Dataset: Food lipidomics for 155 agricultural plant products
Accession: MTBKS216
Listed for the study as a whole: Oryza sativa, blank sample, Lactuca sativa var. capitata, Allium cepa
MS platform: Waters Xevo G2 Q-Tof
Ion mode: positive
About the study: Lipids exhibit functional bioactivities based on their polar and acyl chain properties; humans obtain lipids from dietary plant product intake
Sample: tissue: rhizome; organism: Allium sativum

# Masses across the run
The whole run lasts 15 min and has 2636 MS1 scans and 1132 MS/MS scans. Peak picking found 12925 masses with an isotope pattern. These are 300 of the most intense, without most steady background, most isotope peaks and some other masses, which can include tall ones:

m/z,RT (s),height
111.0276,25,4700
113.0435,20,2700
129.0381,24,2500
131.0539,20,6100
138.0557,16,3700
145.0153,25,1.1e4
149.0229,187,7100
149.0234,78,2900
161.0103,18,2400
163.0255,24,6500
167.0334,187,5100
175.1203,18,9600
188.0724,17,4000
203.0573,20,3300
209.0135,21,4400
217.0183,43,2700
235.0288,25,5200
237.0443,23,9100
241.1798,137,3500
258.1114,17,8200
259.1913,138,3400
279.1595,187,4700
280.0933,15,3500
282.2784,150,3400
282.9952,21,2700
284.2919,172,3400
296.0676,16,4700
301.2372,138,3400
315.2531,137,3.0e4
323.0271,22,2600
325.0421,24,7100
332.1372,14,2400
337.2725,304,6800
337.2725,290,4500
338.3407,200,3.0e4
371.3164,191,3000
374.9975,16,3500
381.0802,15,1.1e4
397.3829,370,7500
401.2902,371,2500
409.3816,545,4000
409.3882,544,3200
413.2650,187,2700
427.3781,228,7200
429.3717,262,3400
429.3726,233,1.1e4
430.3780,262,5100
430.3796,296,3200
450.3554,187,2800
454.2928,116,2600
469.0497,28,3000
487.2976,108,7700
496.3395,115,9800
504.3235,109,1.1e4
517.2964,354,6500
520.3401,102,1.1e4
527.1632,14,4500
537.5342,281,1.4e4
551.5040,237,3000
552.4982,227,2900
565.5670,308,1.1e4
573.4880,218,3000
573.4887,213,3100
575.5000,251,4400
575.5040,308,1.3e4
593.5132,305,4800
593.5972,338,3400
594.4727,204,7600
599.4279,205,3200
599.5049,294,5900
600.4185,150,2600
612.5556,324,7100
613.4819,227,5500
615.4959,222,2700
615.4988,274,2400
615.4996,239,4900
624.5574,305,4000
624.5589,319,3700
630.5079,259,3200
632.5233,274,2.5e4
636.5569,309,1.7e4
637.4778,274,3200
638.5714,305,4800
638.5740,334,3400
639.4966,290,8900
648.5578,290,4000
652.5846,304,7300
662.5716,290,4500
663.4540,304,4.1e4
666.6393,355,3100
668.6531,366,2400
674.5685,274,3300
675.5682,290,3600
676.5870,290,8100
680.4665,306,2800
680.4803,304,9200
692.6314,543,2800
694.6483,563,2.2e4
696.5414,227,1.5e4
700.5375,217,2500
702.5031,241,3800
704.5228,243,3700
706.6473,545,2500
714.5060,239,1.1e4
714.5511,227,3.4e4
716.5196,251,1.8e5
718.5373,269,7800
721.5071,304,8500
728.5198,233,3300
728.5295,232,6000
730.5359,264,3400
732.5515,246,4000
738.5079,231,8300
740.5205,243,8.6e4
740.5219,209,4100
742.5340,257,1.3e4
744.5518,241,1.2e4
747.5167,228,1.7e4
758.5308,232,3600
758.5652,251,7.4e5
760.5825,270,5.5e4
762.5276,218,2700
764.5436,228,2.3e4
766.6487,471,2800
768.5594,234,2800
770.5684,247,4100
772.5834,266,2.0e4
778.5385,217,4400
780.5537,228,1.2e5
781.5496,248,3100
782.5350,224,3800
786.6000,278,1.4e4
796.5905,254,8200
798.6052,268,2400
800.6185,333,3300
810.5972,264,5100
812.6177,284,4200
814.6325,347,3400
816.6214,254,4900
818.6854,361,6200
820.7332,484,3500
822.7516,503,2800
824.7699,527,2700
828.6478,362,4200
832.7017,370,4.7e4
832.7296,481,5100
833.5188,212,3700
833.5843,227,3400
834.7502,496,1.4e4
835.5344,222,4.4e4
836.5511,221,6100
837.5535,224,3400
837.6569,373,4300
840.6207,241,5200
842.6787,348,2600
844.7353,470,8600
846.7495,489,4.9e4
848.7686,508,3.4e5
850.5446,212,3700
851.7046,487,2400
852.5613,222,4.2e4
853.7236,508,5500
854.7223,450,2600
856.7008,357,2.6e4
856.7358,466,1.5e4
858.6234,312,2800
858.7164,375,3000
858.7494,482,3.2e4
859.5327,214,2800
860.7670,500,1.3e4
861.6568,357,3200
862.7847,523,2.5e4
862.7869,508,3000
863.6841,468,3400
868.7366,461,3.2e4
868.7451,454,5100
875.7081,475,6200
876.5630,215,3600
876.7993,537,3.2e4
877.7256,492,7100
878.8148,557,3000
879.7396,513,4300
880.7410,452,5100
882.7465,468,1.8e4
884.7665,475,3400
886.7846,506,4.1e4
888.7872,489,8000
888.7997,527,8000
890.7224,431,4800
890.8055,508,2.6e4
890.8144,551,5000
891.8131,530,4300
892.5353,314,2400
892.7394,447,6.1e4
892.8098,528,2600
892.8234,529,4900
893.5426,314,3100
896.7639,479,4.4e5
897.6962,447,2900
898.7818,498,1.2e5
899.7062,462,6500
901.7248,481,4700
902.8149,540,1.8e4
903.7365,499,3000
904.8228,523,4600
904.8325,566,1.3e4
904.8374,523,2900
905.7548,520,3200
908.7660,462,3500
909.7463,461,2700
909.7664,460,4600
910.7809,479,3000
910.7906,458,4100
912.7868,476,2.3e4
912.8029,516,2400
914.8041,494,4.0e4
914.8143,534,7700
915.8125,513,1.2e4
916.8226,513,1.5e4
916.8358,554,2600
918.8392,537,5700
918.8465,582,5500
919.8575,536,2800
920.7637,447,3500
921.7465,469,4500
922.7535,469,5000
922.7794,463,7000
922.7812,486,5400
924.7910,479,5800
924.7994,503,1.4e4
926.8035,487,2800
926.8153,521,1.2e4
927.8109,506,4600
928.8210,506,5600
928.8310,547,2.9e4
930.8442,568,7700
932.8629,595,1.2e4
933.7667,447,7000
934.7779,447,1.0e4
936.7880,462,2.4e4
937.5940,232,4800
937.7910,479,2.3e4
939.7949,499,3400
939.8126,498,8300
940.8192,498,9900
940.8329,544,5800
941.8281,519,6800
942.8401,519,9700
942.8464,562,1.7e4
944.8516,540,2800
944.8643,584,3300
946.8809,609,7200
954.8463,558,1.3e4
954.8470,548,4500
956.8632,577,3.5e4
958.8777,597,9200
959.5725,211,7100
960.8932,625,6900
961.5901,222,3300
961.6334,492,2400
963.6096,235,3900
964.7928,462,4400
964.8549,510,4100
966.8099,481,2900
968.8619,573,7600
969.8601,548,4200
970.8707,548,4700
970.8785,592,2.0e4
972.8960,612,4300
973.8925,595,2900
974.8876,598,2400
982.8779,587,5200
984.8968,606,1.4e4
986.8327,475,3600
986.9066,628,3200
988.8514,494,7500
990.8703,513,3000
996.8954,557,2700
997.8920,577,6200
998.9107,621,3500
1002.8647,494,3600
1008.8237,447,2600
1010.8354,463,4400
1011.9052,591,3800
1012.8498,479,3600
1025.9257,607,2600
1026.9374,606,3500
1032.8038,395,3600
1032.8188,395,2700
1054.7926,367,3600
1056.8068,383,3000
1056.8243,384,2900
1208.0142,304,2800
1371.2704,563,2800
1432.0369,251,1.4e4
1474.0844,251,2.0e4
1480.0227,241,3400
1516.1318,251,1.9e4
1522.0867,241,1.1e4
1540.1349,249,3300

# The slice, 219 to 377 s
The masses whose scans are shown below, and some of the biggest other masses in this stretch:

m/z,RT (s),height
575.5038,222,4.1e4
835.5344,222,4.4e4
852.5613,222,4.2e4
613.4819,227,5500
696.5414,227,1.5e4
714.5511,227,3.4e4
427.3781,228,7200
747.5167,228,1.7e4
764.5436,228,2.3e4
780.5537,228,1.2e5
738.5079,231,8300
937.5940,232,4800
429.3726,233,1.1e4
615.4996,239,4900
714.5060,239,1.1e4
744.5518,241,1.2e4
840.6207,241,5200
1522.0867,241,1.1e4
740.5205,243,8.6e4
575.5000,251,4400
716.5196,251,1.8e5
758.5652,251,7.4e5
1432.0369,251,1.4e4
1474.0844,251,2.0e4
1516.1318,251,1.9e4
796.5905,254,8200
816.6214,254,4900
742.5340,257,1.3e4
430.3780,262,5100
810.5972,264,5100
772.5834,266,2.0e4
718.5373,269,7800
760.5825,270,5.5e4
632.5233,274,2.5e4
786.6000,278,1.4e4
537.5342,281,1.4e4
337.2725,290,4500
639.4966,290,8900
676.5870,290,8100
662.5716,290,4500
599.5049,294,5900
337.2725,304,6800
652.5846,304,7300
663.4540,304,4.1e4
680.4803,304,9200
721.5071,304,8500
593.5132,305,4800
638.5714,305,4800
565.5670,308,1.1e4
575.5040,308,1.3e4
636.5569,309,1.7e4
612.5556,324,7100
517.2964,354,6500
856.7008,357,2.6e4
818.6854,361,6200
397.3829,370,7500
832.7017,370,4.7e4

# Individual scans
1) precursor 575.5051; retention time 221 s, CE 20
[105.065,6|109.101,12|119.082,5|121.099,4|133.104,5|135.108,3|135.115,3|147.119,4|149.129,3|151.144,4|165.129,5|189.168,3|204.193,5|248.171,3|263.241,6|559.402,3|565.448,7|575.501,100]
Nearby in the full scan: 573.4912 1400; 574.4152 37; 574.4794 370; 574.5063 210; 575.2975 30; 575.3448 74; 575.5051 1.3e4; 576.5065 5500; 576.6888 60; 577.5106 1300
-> Best ion formula, uncertain: C37H67O4+. A better scan would help confirm this.

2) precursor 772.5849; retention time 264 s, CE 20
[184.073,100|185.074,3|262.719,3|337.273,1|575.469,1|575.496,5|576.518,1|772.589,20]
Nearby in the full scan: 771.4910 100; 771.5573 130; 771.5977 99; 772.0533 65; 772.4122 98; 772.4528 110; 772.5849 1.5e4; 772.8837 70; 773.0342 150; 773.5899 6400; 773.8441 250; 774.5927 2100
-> Composition C43H83NO8P+; not identified further. Estimated probability 0.99. Class: Glycerophospholipids.
Annotated peaks:
m/z 184.073 C5H15NO4P+
m/z 772.589 C43H83NO8P+ precursor

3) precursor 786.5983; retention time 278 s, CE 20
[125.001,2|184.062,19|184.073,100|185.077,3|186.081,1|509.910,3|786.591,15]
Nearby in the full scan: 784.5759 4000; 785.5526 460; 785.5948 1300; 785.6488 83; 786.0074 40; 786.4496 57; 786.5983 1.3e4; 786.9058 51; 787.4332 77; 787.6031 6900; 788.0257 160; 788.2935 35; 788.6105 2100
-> Lipid: PC 36:2 (C44H84NO8P, [M+H]+).
Annotated peaks:
m/z 184.073 C5H15NO4P+

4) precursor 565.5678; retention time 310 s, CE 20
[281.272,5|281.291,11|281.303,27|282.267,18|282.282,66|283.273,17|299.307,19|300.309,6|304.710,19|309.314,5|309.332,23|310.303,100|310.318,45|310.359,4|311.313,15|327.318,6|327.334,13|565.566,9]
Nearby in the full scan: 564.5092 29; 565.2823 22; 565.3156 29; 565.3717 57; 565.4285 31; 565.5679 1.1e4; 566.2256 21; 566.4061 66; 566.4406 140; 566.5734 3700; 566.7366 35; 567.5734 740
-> Composition C36H73N2O2+; not identified further. A better scan would help confirm this. Much of the strong signal is not assigned to this ion.

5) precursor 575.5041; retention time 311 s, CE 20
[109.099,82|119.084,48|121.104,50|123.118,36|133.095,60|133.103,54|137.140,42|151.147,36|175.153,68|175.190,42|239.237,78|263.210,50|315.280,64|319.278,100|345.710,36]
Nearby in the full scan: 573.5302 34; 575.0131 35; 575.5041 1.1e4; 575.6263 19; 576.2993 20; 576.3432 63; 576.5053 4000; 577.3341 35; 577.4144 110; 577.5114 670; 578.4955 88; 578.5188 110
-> Best ion formula, uncertain: C37H67O4+. A better scan would help confirm this. Much of the strong signal is not assigned to this ion.

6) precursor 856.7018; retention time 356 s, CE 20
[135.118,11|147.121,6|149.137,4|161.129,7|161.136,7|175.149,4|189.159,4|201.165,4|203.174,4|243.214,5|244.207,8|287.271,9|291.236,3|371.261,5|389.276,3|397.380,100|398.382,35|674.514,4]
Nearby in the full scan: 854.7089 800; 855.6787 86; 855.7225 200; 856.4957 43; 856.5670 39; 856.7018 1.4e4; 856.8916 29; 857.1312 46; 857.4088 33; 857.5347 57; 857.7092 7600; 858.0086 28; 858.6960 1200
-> Composition C53H94NO7+; not identified further. A better scan would help confirm this.

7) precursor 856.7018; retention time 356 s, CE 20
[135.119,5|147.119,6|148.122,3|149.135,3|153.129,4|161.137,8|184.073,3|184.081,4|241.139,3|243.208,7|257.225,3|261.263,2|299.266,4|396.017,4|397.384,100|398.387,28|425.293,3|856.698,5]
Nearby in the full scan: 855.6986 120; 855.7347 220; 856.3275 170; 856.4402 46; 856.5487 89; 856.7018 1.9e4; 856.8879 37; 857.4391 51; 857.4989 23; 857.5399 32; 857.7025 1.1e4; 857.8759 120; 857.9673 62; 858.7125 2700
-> CCCCCC=CCC=CCCCCCCCC(=O)OCC1OC(OC2CCC3(C)C(=CCC4C3CCC3(C)C(C(C)CCC(CC)C(C)C)CCC43)C2)C(O)C(O)C1O or a close isomer (C53H90O7, [M+NH4]+). Estimated probability 0.93. Class: Steroids and steroid derivatives. A better scan would help confirm this.
Annotated peaks:
m/z 184.081 C5H14NO6+
m/z 397.384 C29H49+
m/z 856.698 C53H94NO7+ precursor
Possible structures for C53H90O7 [M+NH4]+ (probability):
CCCCCC=CCC=CCCCCCCCC(=O)OCC1OC(OC2CCC3(C)C(=CCC4C3CCC3(C)C(C(C)CCC(CC)C(C)C)CCC43)C2)C(O)C(O)C1O (0.26)
not listed (0.74)

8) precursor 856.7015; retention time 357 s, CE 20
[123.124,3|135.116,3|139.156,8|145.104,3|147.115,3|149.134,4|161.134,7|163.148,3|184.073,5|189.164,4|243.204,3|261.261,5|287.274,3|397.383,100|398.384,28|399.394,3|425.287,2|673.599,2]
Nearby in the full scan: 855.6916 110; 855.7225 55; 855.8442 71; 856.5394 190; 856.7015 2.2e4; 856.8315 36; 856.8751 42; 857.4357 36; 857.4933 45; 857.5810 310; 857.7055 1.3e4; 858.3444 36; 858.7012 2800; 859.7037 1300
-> Tentatively CCCCCC=CCC=CCCCCCCCC(=O)OCC1OC(OC2CCC3(C)C(=CCC4C3CCC3(C)C(C(C)CCC(CC)C(C)C)CCC43)C2)C(O)C(O)C1O or a related isomer (C53H90O7, [M+NH4]+). Estimated probability 0.62. Class: Steroids and steroid derivatives.
Annotated peaks:
m/z 189.164 C14H21+
m/z 397.383 C29H49+

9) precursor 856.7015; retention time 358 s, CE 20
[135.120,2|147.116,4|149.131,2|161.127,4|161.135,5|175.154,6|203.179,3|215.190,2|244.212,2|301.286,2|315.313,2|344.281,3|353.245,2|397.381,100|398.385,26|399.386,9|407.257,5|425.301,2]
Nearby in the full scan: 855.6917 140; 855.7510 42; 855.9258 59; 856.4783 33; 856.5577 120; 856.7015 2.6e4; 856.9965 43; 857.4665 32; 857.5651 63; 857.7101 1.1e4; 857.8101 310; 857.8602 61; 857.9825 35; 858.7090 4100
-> Tentatively CCCCCC=CCC=CCCCCCCCC(=O)OCC1OC(OC2CCC3(C)C(=CCC4C3CCC3(C)C(C(C)CCC(CC)C(C)C)CCC43)C2)C(O)C(O)C1O or a related isomer (C53H90O7, [M+NH4]+). Estimated probability 0.62. Class: Steroids and steroid derivatives.
Annotated peaks:
m/z 147.116 C11H15+
m/z 397.381 C29H49+
m/z 407.257 C27H35O3+

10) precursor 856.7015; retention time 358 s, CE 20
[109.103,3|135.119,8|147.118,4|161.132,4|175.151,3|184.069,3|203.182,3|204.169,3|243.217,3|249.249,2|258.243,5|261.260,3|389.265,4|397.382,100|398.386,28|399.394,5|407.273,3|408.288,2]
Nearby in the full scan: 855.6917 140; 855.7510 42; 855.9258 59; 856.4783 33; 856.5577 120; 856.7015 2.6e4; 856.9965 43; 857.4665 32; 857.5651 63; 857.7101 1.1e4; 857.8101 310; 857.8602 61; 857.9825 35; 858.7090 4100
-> CCCCCC=CCC=CCCCCCCCC(=O)OCC1OC(OC2CCC3(C)C(=CCC4C3CCC3(C)C(C(C)CCC(CC)C(C)C)CCC43)C2)C(O)C(O)C1O or a close isomer (C53H90O7, [M+NH4]+). Estimated probability 0.93. Class: Steroids and steroid derivatives. A better scan would help confirm this.
Annotated peaks:
m/z 147.118 C11H15+
m/z 258.243 C15H32NO2+
m/z 397.382 C29H49+
Possible structures for C53H90O7 [M+NH4]+ (probability):
CCCCCC=CCC=CCCCCCCCC(=O)OCC1OC(OC2CCC3(C)C(=CCC4C3CCC3(C)C(C(C)CCC(CC)C(C)C)CCC43)C2)C(O)C(O)C1O (0.26)
not listed (0.74)

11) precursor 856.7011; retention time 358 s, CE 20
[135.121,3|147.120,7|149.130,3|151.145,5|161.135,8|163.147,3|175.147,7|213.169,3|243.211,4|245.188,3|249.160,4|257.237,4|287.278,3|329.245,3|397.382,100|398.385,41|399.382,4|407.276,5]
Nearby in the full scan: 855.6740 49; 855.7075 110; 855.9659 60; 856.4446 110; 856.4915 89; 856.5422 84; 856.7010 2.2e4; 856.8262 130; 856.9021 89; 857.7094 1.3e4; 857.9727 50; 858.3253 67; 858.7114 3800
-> CCCCCC=CCC=CCCCCCCCC(=O)OCC1OC(OC2CCC3(C)C(=CCC4C3CCC3(C)C(C(C)CCC(CC)C(C)C)CCC43)C2)C(O)C(O)C1O or a close isomer (C53H90O7, [M+NH4]+). Estimated probability 0.93. Class: Steroids and steroid derivatives. A better scan would help confirm this.
Annotated peaks:
m/z 175.147 C13H19+
m/z 397.382 C29H49+
m/z 407.276 C31H35+
Possible structures for C53H90O7 [M+NH4]+ (probability):
CCCCCC=CCC=CCCCCCCCC(=O)OCC1OC(OC2CCC3(C)C(=CCC4C3CCC3(C)C(C(C)CCC(CC)C(C)C)CCC43)C2)C(O)C(O)C1O (0.26)
not listed (0.74)

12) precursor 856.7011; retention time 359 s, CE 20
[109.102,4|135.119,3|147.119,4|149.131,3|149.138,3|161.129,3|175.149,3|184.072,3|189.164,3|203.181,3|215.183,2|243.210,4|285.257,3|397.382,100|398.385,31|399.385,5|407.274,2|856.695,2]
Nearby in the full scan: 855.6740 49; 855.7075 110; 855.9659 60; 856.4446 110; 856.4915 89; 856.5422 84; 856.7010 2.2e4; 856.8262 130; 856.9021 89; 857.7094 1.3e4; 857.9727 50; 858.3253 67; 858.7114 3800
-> Tentatively CCCCCC=CCC=CCCCCCCCC(=O)OCC1OC(OC2CCC3(C)C(=CCC4C3CCC3(C)C(C(C)CCC(CC)C(C)C)CCC43)C2)C(O)C(O)C1O or a related isomer (C53H90O7, [M+NH4]+). Estimated probability 0.62. Class: Steroids and steroid derivatives.
Annotated peaks:
m/z 397.382 C29H49+
m/z 856.695 C53H94NO7+ precursor

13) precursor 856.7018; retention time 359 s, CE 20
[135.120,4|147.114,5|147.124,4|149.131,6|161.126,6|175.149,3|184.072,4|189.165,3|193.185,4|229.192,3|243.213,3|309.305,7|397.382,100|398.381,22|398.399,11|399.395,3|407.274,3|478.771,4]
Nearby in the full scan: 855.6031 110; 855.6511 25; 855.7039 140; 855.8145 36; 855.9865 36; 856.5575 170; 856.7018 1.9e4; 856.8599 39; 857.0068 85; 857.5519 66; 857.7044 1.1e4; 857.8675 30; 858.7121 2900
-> Composition C53H94NO7+; not identified further. Estimated probability 0.98. Class: Steroids and steroid derivatives. A better scan would help confirm this.
Annotated peaks:
m/z 397.382 C29H49+
m/z 398.381 C28H48N+
m/z 398.399 C25H52NO2+

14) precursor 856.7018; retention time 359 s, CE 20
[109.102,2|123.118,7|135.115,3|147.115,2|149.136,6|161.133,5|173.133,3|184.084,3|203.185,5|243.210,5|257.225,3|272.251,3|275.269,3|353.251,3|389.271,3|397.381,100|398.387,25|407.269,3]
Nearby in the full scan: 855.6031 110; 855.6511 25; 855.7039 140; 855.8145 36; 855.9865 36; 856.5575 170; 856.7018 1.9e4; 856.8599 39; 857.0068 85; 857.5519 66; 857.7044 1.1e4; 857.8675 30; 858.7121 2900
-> Tentatively CCCCCC=CCC=CCCCCCCCC(=O)OCC1OC(OC2CCC3(C)C(=CCC4C3CCC3(C)C(C(C)CCC(CC)C(C)C)CCC43)C2)C(O)C(O)C1O or a related isomer (C53H90O7, [M+NH4]+). Estimated probability 0.61. Class: Steroids and steroid derivatives.
Annotated peaks:
m/z 161.133 C12H17+
m/z 243.210 C18H27+
m/z 397.381 C29H49+

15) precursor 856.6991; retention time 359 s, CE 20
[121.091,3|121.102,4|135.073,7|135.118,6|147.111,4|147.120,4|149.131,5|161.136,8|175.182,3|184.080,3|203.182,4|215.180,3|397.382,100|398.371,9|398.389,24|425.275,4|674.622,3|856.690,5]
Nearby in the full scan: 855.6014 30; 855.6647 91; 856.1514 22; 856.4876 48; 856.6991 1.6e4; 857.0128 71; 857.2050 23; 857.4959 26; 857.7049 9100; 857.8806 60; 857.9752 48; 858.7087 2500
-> CCCCCC=CCC=CCCCCCCCC(=O)OCC1OC(OC2CCC3(C)C(=CCC4C3CCC3(C)C(C(C)CCC(CC)C(C)C)CCC43)C2)C(O)C(O)C1O or a close isomer (C53H90O7, [M+NH4]+). Estimated probability 0.93. Class: Steroids and steroid derivatives. A better scan would help confirm this.
Annotated peaks:
m/z 121.102 C9H13+
m/z 397.382 C29H49+
m/z 398.389 C29H50+•
Possible structures for C53H90O7 [M+NH4]+ (probability):
CCCCCC=CCC=CCCCCCCCC(=O)OCC1OC(OC2CCC3(C)C(=CCC4C3CCC3(C)C(C(C)CCC(CC)C(C)C)CCC43)C2)C(O)C(O)C1O (0.26)
not listed (0.74)

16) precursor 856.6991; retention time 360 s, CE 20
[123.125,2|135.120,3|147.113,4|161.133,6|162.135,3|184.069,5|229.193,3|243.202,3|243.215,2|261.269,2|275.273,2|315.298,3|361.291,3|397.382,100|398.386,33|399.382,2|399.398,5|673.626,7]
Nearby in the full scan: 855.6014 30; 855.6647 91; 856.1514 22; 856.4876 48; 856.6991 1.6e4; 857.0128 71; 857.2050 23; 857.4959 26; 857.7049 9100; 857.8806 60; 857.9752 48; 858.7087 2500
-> Tentatively CCCCCC=CCC=CCCCCCCCC(=O)OCC1OC(OC2CCC3(C)C(=CCC4C3CCC3(C)C(C(C)CCC(CC)C(C)C)CCC43)C2)C(O)C(O)C1O or a related isomer (C53H90O7, [M+NH4]+). Estimated probability 0.55. Class: Steroids and steroid derivatives. A better scan would help confirm this.
Annotated peaks:
m/z 161.133 C12H17+
m/z 397.382 C29H49+
m/z 399.398 C29H51+
m/z 673.626 C48H81O+

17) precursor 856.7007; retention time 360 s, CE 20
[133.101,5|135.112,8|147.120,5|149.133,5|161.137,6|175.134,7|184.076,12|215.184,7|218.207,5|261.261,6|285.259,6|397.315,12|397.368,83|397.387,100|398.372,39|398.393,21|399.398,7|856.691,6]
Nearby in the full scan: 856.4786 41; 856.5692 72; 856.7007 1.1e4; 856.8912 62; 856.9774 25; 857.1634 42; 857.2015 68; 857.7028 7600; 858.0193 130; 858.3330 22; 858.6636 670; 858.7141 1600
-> Composition C53H94NO7+; not identified further. A better scan would help confirm this.

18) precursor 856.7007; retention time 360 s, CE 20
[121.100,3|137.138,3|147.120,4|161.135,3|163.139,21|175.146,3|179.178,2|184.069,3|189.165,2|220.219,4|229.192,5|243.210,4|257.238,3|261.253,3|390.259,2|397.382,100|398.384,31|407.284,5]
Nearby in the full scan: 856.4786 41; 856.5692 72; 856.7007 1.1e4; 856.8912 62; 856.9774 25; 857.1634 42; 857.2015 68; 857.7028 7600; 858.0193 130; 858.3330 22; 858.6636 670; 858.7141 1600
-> CCCCCC=CCC=CCCCCCCCC(=O)OCC1OC(OC2CCC3(C)C(=CCC4C3CCC3(C)C(C(C)CCC(CC)C(C)C)CCC43)C2)C(O)C(O)C1O or a close isomer (C53H90O7, [M+NH4]+). Estimated probability 0.93. Class: Steroids and steroid derivatives. A better scan would help confirm this.
Annotated peaks:
m/z 397.382 C29H49+
Possible structures for C53H90O7 [M+NH4]+ (probability):
CCCCCC=CCC=CCCCCCCCC(=O)OCC1OC(OC2CCC3(C)C(=CCC4C3CCC3(C)C(C(C)CCC(CC)C(C)C)CCC43)C2)C(O)C(O)C1O (0.26)
not listed (0.74)

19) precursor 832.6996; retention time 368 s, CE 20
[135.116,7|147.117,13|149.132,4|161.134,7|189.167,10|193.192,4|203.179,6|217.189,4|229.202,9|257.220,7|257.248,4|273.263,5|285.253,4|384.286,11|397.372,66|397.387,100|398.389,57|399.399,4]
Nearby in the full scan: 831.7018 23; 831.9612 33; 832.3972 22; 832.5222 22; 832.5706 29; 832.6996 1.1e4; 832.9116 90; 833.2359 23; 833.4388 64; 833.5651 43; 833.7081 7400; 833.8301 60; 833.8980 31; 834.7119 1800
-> Composition C51H94NO7+; not identified further. Estimated probability 1.00. Class: Steroids and steroid derivatives.
Annotated peaks:
m/z 135.116 C10H15+
m/z 147.117 C11H15+
m/z 149.132 C11H17+
m/z 203.179 C15H23+
m/z 257.248 C16H33O2+
m/z 397.372 C28H47N+•
m/z 398.389 C29H50+•
m/z 399.399 C29H51+

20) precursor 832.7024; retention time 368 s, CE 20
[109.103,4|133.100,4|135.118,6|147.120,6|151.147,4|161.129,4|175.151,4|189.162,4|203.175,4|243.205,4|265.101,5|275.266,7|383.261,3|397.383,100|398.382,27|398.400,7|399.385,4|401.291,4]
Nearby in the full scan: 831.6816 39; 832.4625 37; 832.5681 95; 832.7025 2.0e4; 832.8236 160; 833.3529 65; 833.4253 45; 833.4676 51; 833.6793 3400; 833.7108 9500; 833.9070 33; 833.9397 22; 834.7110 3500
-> Tentatively Sitoindoside I, CCCCCCCCCCCCCCCC(=O)OCC1OC(OC2CCC3(C)C(=CCC4C3CCC3(C)C(C(C)CCC(CC)C(C)C)CCC43)C2)C(O)C(O)C1O or a related isomer (C51H90O7, [M+NH4]+). Estimated probability 0.69. Class: Steroids and steroid derivatives.
Annotated peaks:
m/z 135.118 C10H15+
m/z 397.383 C29H49+
m/z 398.400 C25H52NO2+
m/z 401.291 C22H41O6+

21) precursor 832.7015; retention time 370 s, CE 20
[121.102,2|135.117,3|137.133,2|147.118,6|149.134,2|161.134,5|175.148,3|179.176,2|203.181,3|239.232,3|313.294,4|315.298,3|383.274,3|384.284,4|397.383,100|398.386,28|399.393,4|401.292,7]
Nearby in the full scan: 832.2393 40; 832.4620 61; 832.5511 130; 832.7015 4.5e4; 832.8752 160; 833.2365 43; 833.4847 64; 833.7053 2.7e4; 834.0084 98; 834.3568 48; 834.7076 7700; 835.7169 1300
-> [M+NH4]+ of C51H90O7; probably Sitoindoside I, CCCCCCCCCCCCCCCC(=O)OCC1OC(OC2CCC3(C)C(=CCC4C3CCC3(C)C(C(C)CCC(CC)C(C)C)CCC43)C2)C(O)C(O)C1O or a near isomer. Estimated probability 0.75. Class: Steroids and steroid derivatives. A better scan would help confirm this.
Annotated peaks:
m/z 397.383 C29H49+
m/z 401.292 C22H41O6+

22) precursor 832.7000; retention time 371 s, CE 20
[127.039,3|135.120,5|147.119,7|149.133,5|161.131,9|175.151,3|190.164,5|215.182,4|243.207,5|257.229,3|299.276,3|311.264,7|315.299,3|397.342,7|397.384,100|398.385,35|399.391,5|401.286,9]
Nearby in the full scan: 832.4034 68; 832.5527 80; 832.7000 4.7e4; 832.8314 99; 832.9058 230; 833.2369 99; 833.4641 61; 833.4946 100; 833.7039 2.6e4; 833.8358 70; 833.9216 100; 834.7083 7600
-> [M+NH4]+ of C51H90O7; probably Sitoindoside I, CCCCCCCCCCCCCCCC(=O)OCC1OC(OC2CCC3(C)C(=CCC4C3CCC3(C)C(C(C)CCC(CC)C(C)C)CCC43)C2)C(O)C(O)C1O or a near isomer. Estimated probability 0.82. Class: Steroids and steroid derivatives. A better scan would help confirm this.
Annotated peaks:
m/z 149.133 C11H17+
m/z 397.384 C29H49+
m/z 401.286 C29H37O+
Possible structures for C51H90O7 [M+NH4]+ (probability):
Sitoindoside I, CCCCCCCCCCCCCCCC(=O)OCC1OC(OC2CCC3(C)C(=CCC4C3CCC3(C)C(C(C)CCC(CC)C(C)C)CCC43)C2)C(O)C(O)C1O (0.35)
CCC(CCC(C)C1CCC2C3CC=C4CC(OC5OC(COC(=O)CCCCCCCCCCCCC(C)C)C(O)C(O)C5O)CCC4(C)C3CCC12C)C(C)C (0.08)
CCCCCCCCCCCCCCCC(=O)OC1C(OC2CCC3(C)C(=CCC4C3CCC3(C)C(C(C)CCC(CC)C(C)C)CCC43)C2)OC(CO)C(O)C1O (0.06)
CCCCCCCCCCCCC(C)CCC(=O)OCC1OC(OC2CCC3(C)C(=CCC4C3CCC3(C)C(C(C)CCC(C)C(C)C)CCC43)C2)C(O)C(O)C1O (0.05)
CCCCCCCCCCCCCCCC(=O)OC1C(CO)OC(OC2CCC3(C)C(=CCC4C3CCC3(C)C(C(C)CCC(CC)C(C)C)CCC43)C2)C(O)C1O (0.04)
not listed (0.42)

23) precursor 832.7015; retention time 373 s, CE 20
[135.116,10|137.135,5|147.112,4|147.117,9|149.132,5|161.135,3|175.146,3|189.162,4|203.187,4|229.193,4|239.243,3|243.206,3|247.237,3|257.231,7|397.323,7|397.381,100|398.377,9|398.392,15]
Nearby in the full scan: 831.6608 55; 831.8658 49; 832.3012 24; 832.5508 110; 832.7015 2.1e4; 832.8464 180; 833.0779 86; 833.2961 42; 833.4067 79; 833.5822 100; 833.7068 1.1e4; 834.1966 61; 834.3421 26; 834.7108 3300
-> [M+NH4]+ of C51H90O7; probably Sitoindoside I, CCCCCCCCCCCCCCCC(=O)OCC1OC(OC2CCC3(C)C(=CCC4C3CCC3(C)C(C(C)CCC(CC)C(C)C)CCC43)C2)C(O)C(O)C1O or a near isomer. Estimated probability 0.80. Class: Steroids and steroid derivatives.
Annotated peaks:
m/z 135.116 C10H15+
m/z 147.117 C11H15+
m/z 149.132 C11H17+
m/z 397.381 C29H49+
m/z 398.377 C28H48N+
m/z 398.392 C29H50+•

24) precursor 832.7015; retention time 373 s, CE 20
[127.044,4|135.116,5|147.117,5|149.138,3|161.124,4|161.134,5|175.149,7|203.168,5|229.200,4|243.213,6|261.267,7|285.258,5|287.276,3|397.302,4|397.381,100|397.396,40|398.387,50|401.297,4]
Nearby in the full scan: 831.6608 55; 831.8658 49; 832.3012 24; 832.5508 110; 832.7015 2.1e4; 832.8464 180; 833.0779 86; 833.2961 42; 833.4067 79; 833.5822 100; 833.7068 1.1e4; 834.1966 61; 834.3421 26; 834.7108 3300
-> [M+NH4]+ of C51H90O7; probably Sitoindoside I, CCCCCCCCCCCCCCCC(=O)OCC1OC(OC2CCC3(C)C(=CCC4C3CCC3(C)C(C(C)CCC(CC)C(C)C)CCC43)C2)C(O)C(O)C1O or a near isomer. Estimated probability 0.84. Class: Steroids and steroid derivatives.
Annotated peaks:
m/z 135.116 C10H15+
m/z 147.117 C11H15+
m/z 175.149 C13H19+
m/z 243.213 C18H27+
m/z 285.258 C21H33+
m/z 397.381 C29H49+
Possible structures for C51H90O7 [M+NH4]+ (probability):
Sitoindoside I, CCCCCCCCCCCCCCCC(=O)OCC1OC(OC2CCC3(C)C(=CCC4C3CCC3(C)C(C(C)CCC(CC)C(C)C)CCC43)C2)C(O)C(O)C1O (0.12)
CCCCCCCCCCCCCCCC(=O)OC1C(OC2CCC3(C)C(=CCC4C3CCC3(C)C(C(C)CCC(CC)C(C)C)CCC43)C2)OC(CO)C(O)C1O (0.08)
CCC(CCC(C)C1CCC2C3CC=C4CC(OC5OC(COC(=O)CCCCCCCCCCCCC(C)C)C(O)C(O)C5O)CCC4(C)C3CCC12C)C(C)C (0.06)
CCCCCCCCCCCCCCCC(=O)OC1C(O)C(CO)OC(OC2CCC3(C)C(=CCC4C3CCC3(C)C(C(C)CCC(CC)C(C)C)CCC43)C2)C1O (0.05)
CCCCCCCCCCCCCCCC(=O)OC1C(OC2CCC3(C)C(=CCC4C3C(C)CC3(C)C(CCCC(CC)C(C)C)CCC43)C2)OC(CO)C(O)C1O (in silico) (0.03)
not listed (0.66)

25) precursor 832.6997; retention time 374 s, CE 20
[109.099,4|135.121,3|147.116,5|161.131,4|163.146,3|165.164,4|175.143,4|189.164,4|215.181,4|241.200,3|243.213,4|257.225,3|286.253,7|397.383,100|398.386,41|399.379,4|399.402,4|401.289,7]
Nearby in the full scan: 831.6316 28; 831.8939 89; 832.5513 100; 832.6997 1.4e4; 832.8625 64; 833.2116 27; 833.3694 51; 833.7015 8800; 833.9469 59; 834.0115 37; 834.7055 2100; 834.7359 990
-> [M+NH4]+ of C51H90O7; probably Sitoindoside I, CCCCCCCCCCCCCCCC(=O)OCC1OC(OC2CCC3(C)C(=CCC4C3CCC3(C)C(C(C)CCC(CC)C(C)C)CCC43)C2)C(O)C(O)C1O or a near isomer. Estimated probability 0.82. Class: Steroids and steroid derivatives. A better scan would help confirm this.
Annotated peaks:
m/z 147.116 C11H15+
m/z 165.164 C12H21+
m/z 189.164 C14H21+
m/z 286.253 C20H32N+
m/z 397.383 C29H49+
m/z 401.289 C22H41O6+
Possible structures for C51H90O7 [M+NH4]+ (probability):
Sitoindoside I, CCCCCCCCCCCCCCCC(=O)OCC1OC(OC2CCC3(C)C(=CCC4C3CCC3(C)C(C(C)CCC(CC)C(C)C)CCC43)C2)C(O)C(O)C1O (0.37)
CCCCCCCCCCCCCCCC(=O)OC1C(OC2CCC3(C)C(=CCC4C3CCC3(C)C(C(C)CCC(CC)C(C)C)CCC43)C2)OC(CO)C(O)C1O (0.08)
CCC(CCC(C)C1CCC2C3CC=C4CC(OC5OC(COC(=O)CCCCCCCCCCCCC(C)C)C(O)C(O)C5O)CCC4(C)C3CCC12C)C(C)C (0.06)
CCCCCCCCCCCCCCCC(=O)OC1C(O)C(CO)OC(OC2CCC3(C)C(=CCC4C3CCC3(C)C(C(C)CCC(CC)C(C)C)CCC43)C2)C1O (0.05)
CCCCCCCCCCCCCCCC(=O)OC1C(OC2CCC3(C)C(=CCC4C3C(C)CC3(C)C(CCCC(CC)C(C)C)CCC43)C2)OC(CO)C(O)C1O (in silico) (0.03)
not listed (0.41)

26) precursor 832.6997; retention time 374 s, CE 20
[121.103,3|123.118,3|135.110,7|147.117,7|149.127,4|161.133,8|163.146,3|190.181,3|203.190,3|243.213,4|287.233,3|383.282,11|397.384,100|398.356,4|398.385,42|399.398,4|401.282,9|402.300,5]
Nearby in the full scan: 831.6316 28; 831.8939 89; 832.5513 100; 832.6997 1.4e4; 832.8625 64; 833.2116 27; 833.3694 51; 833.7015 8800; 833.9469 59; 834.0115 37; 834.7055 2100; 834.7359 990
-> [M+NH4]+ of C51H90O7; probably Sitoindoside I, CCCCCCCCCCCCCCCC(=O)OCC1OC(OC2CCC3(C)C(=CCC4C3CCC3(C)C(C(C)CCC(CC)C(C)C)CCC43)C2)C(O)C(O)C1O or a near isomer. Estimated probability 0.88. Class: Steroids and steroid derivatives.
Annotated peaks:
m/z 147.117 C11H15+
m/z 161.133 C12H17+
m/z 397.384 C29H49+
m/z 399.398 C29H51+
m/z 401.282 C29H37O+
m/z 402.300 C25H40NO3+
Possible structures for C51H90O7 [M+NH4]+ (probability):
Sitoindoside I, CCCCCCCCCCCCCCCC(=O)OCC1OC(OC2CCC3(C)C(=CCC4C3CCC3(C)C(C(C)CCC(CC)C(C)C)CCC43)C2)C(O)C(O)C1O (0.41)
CCCCCCCCCCCCCCCC(=O)OC1C(OC2CCC3(C)C(=CCC4C3CCC3(C)C(C(C)CCC(CC)C(C)C)CCC43)C2)OC(CO)C(O)C1O (0.09)
CCC(CCC(C)C1CCC2C3CC=C4CC(OC5OC(COC(=O)CCCCCCCCCCCCC(C)C)C(O)C(O)C5O)CCC4(C)C3CCC12C)C(C)C (0.06)
CCCCCCCCCCCCCCCC(=O)OC1C(O)C(CO)OC(OC2CCC3(C)C(=CCC4C3CCC3(C)C(C(C)CCC(CC)C(C)C)CCC43)C2)C1O (0.06)
CCCCCCCCCCCCCCCC(=O)OC1C(OC2CCC3(C)C(=CCC4C3C(C)CC3(C)C(CCCC(CC)C(C)C)CCC43)C2)OC(CO)C(O)C1O (in silico) (0.03)
not listed (0.35)

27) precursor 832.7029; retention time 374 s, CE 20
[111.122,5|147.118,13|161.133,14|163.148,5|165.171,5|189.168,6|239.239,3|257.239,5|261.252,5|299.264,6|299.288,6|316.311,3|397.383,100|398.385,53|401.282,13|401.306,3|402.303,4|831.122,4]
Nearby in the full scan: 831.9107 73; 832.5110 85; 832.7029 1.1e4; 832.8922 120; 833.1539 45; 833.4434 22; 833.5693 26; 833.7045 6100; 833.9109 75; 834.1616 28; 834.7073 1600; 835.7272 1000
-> Tentatively Sitoindoside I, CCCCCCCCCCCCCCCC(=O)OCC1OC(OC2CCC3(C)C(=CCC4C3CCC3(C)C(C(C)CCC(CC)C(C)C)CCC43)C2)C(O)C(O)C1O or a related isomer (C51H90O7, [M+NH4]+). Estimated probability 0.62. Class: Steroids and steroid derivatives.
Annotated peaks:
m/z 147.118 C11H15+
m/z 161.133 C12H17+
m/z 163.148 C12H19+
m/z 397.383 C29H49+
m/z 401.282 C29H37O+

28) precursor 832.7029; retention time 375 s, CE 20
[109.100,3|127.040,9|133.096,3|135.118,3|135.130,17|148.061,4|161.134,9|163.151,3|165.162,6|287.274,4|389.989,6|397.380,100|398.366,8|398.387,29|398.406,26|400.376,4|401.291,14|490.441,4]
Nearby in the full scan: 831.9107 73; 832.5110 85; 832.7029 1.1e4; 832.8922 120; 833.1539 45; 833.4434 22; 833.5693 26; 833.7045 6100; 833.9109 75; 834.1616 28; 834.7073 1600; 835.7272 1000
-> [M+NH4]+ of C51H90O7; probably Sitoindoside I, CCCCCCCCCCCCCCCC(=O)OCC1OC(OC2CCC3(C)C(=CCC4C3CCC3(C)C(C(C)CCC(CC)C(C)C)CCC43)C2)C(O)C(O)C1O or a near isomer. Estimated probability 0.84. Class: Steroids and steroid derivatives.
Annotated peaks:
m/z 127.040 C6H7O3+
m/z 161.134 C12H17+
m/z 397.380 C29H49+
m/z 398.366 C24H48NO3+
m/z 401.291 C22H41O6+
Possible structures for C51H90O7 [M+NH4]+ (probability):
Sitoindoside I, CCCCCCCCCCCCCCCC(=O)OCC1OC(OC2CCC3(C)C(=CCC4C3CCC3(C)C(C(C)CCC(CC)C(C)C)CCC43)C2)C(O)C(O)C1O (0.20)
CCCCCCCCCCCCCCCC(=O)OC1C(OC2CCC3(C)C(=CCC4C3CCC3(C)C(C(C)CCC(CC)C(C)C)CCC43)C2)OC(CO)C(O)C1O (0.10)
CCC(CCC(C)C1CCC2C3CC=C4CC(OC5OC(COC(=O)CCCCCCCCCCCCC(C)C)C(O)C(O)C5O)CCC4(C)C3CCC12C)C(C)C (0.09)
CCCCCCCCCCCCCCCC(=O)OC1C(O)C(CO)OC(OC2CCC3(C)C(=CCC4C3CCC3(C)C(C(C)CCC(CC)C(C)C)CCC43)C2)C1O (0.05)
not listed (0.56)

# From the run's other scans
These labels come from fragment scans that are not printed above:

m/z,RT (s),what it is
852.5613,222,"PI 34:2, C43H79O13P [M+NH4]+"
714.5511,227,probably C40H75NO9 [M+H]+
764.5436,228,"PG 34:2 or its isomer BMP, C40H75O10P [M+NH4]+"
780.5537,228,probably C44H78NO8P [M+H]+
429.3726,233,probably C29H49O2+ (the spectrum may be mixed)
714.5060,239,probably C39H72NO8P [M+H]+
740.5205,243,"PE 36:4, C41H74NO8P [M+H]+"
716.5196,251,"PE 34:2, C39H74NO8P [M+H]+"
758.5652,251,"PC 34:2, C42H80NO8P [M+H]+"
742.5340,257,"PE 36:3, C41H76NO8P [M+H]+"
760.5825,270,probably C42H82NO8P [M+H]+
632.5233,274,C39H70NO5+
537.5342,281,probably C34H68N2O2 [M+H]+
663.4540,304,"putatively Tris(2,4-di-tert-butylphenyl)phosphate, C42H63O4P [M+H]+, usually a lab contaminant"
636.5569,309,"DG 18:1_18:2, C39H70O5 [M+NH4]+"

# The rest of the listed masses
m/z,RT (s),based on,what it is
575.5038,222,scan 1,tentatively C37H67O4+
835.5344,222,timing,probably [M+H]+ of the molecule that gives 852.5613 (PI 34:2)
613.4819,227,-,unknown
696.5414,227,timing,probably [M+H-H2O]+ of the molecule that gives 714.5511 (C40H75NO9)
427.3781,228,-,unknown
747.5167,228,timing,probably [M+H]+ of the molecule that gives 764.5436 (PG 34:2 or its isomer BMP)
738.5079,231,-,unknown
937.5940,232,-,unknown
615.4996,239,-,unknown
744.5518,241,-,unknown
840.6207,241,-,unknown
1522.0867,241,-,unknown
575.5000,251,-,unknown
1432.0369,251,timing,probably [2M+H]+ of the molecule that gives 716.5196 (PE 34:2)
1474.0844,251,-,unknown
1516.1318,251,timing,probably [2M+H]+ of the molecule that gives 758.5652 (PC 34:2)
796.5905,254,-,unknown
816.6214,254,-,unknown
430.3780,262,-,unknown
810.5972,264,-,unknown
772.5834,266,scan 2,C43H83NO8P+
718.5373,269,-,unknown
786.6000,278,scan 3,"PC 36:2, C44H84NO8P [M+H]+"
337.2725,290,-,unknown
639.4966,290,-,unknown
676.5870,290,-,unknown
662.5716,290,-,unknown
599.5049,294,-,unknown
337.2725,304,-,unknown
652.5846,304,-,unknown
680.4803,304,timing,"probably [M+NH4]+ of the molecule that gives 663.4540 (putatively Tris(2,4-di-tert-butylphenyl)phosphate), usually a lab contaminant"
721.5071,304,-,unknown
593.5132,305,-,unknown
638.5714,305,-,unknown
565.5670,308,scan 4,probably C36H73N2O2+ (the spectrum may be mixed)
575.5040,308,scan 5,tentatively C37H67O4+ (the spectrum may be mixed)
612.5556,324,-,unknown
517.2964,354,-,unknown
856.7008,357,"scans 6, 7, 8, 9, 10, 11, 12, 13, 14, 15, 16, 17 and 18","likely CCCCCC=CCC=CCCCCCCCC(=O)OCC1OC(OC2CCC3(C)C(=CCC4C3CCC3(C)C(C(C)CCC(CC)C(C)C)CCC43)C2)C(O)C(O)C1O or an isomer, C53H90O7 [M+NH4]+"
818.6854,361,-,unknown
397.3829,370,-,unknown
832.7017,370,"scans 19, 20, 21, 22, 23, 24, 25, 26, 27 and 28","likely Sitoindoside I or an isomer, C51H90O7 [M+NH4]+"

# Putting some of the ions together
- At 222 s, 2 masses probably come from one molecule, PI 34:2 (C43H79O13P): 852.5613 [M+NH4]+ and 835.5344 [M+H]+.
- At 227 s, 2 masses probably come from one molecule, C40H75NO9: 714.5511 [M+H]+ and 696.5414 [M+H-H2O]+.
- At 228 s, 2 masses probably come from one molecule, PG 34:2 or its isomer BMP (C40H75O10P): 764.5436 [M+NH4]+ and 747.5167 [M+H]+.
- At 251 s, 2 masses probably come from one molecule, PC 34:2 (C42H80NO8P): 758.5652 [M+H]+ and 1516.1318 [2M+H]+.
- At 251 s, 2 masses probably come from one molecule, PE 34:2 (C39H74NO8P): 716.5196 [M+H]+ and 1432.0369 [2M+H]+.
- At 304 s, 2 masses probably come from one molecule, putatively Tris(2,4-di-tert-butylphenyl)phosphate (C42H63O4P), usually a lab contaminant: 663.4540 [M+H]+ and 680.4803 [M+NH4]+.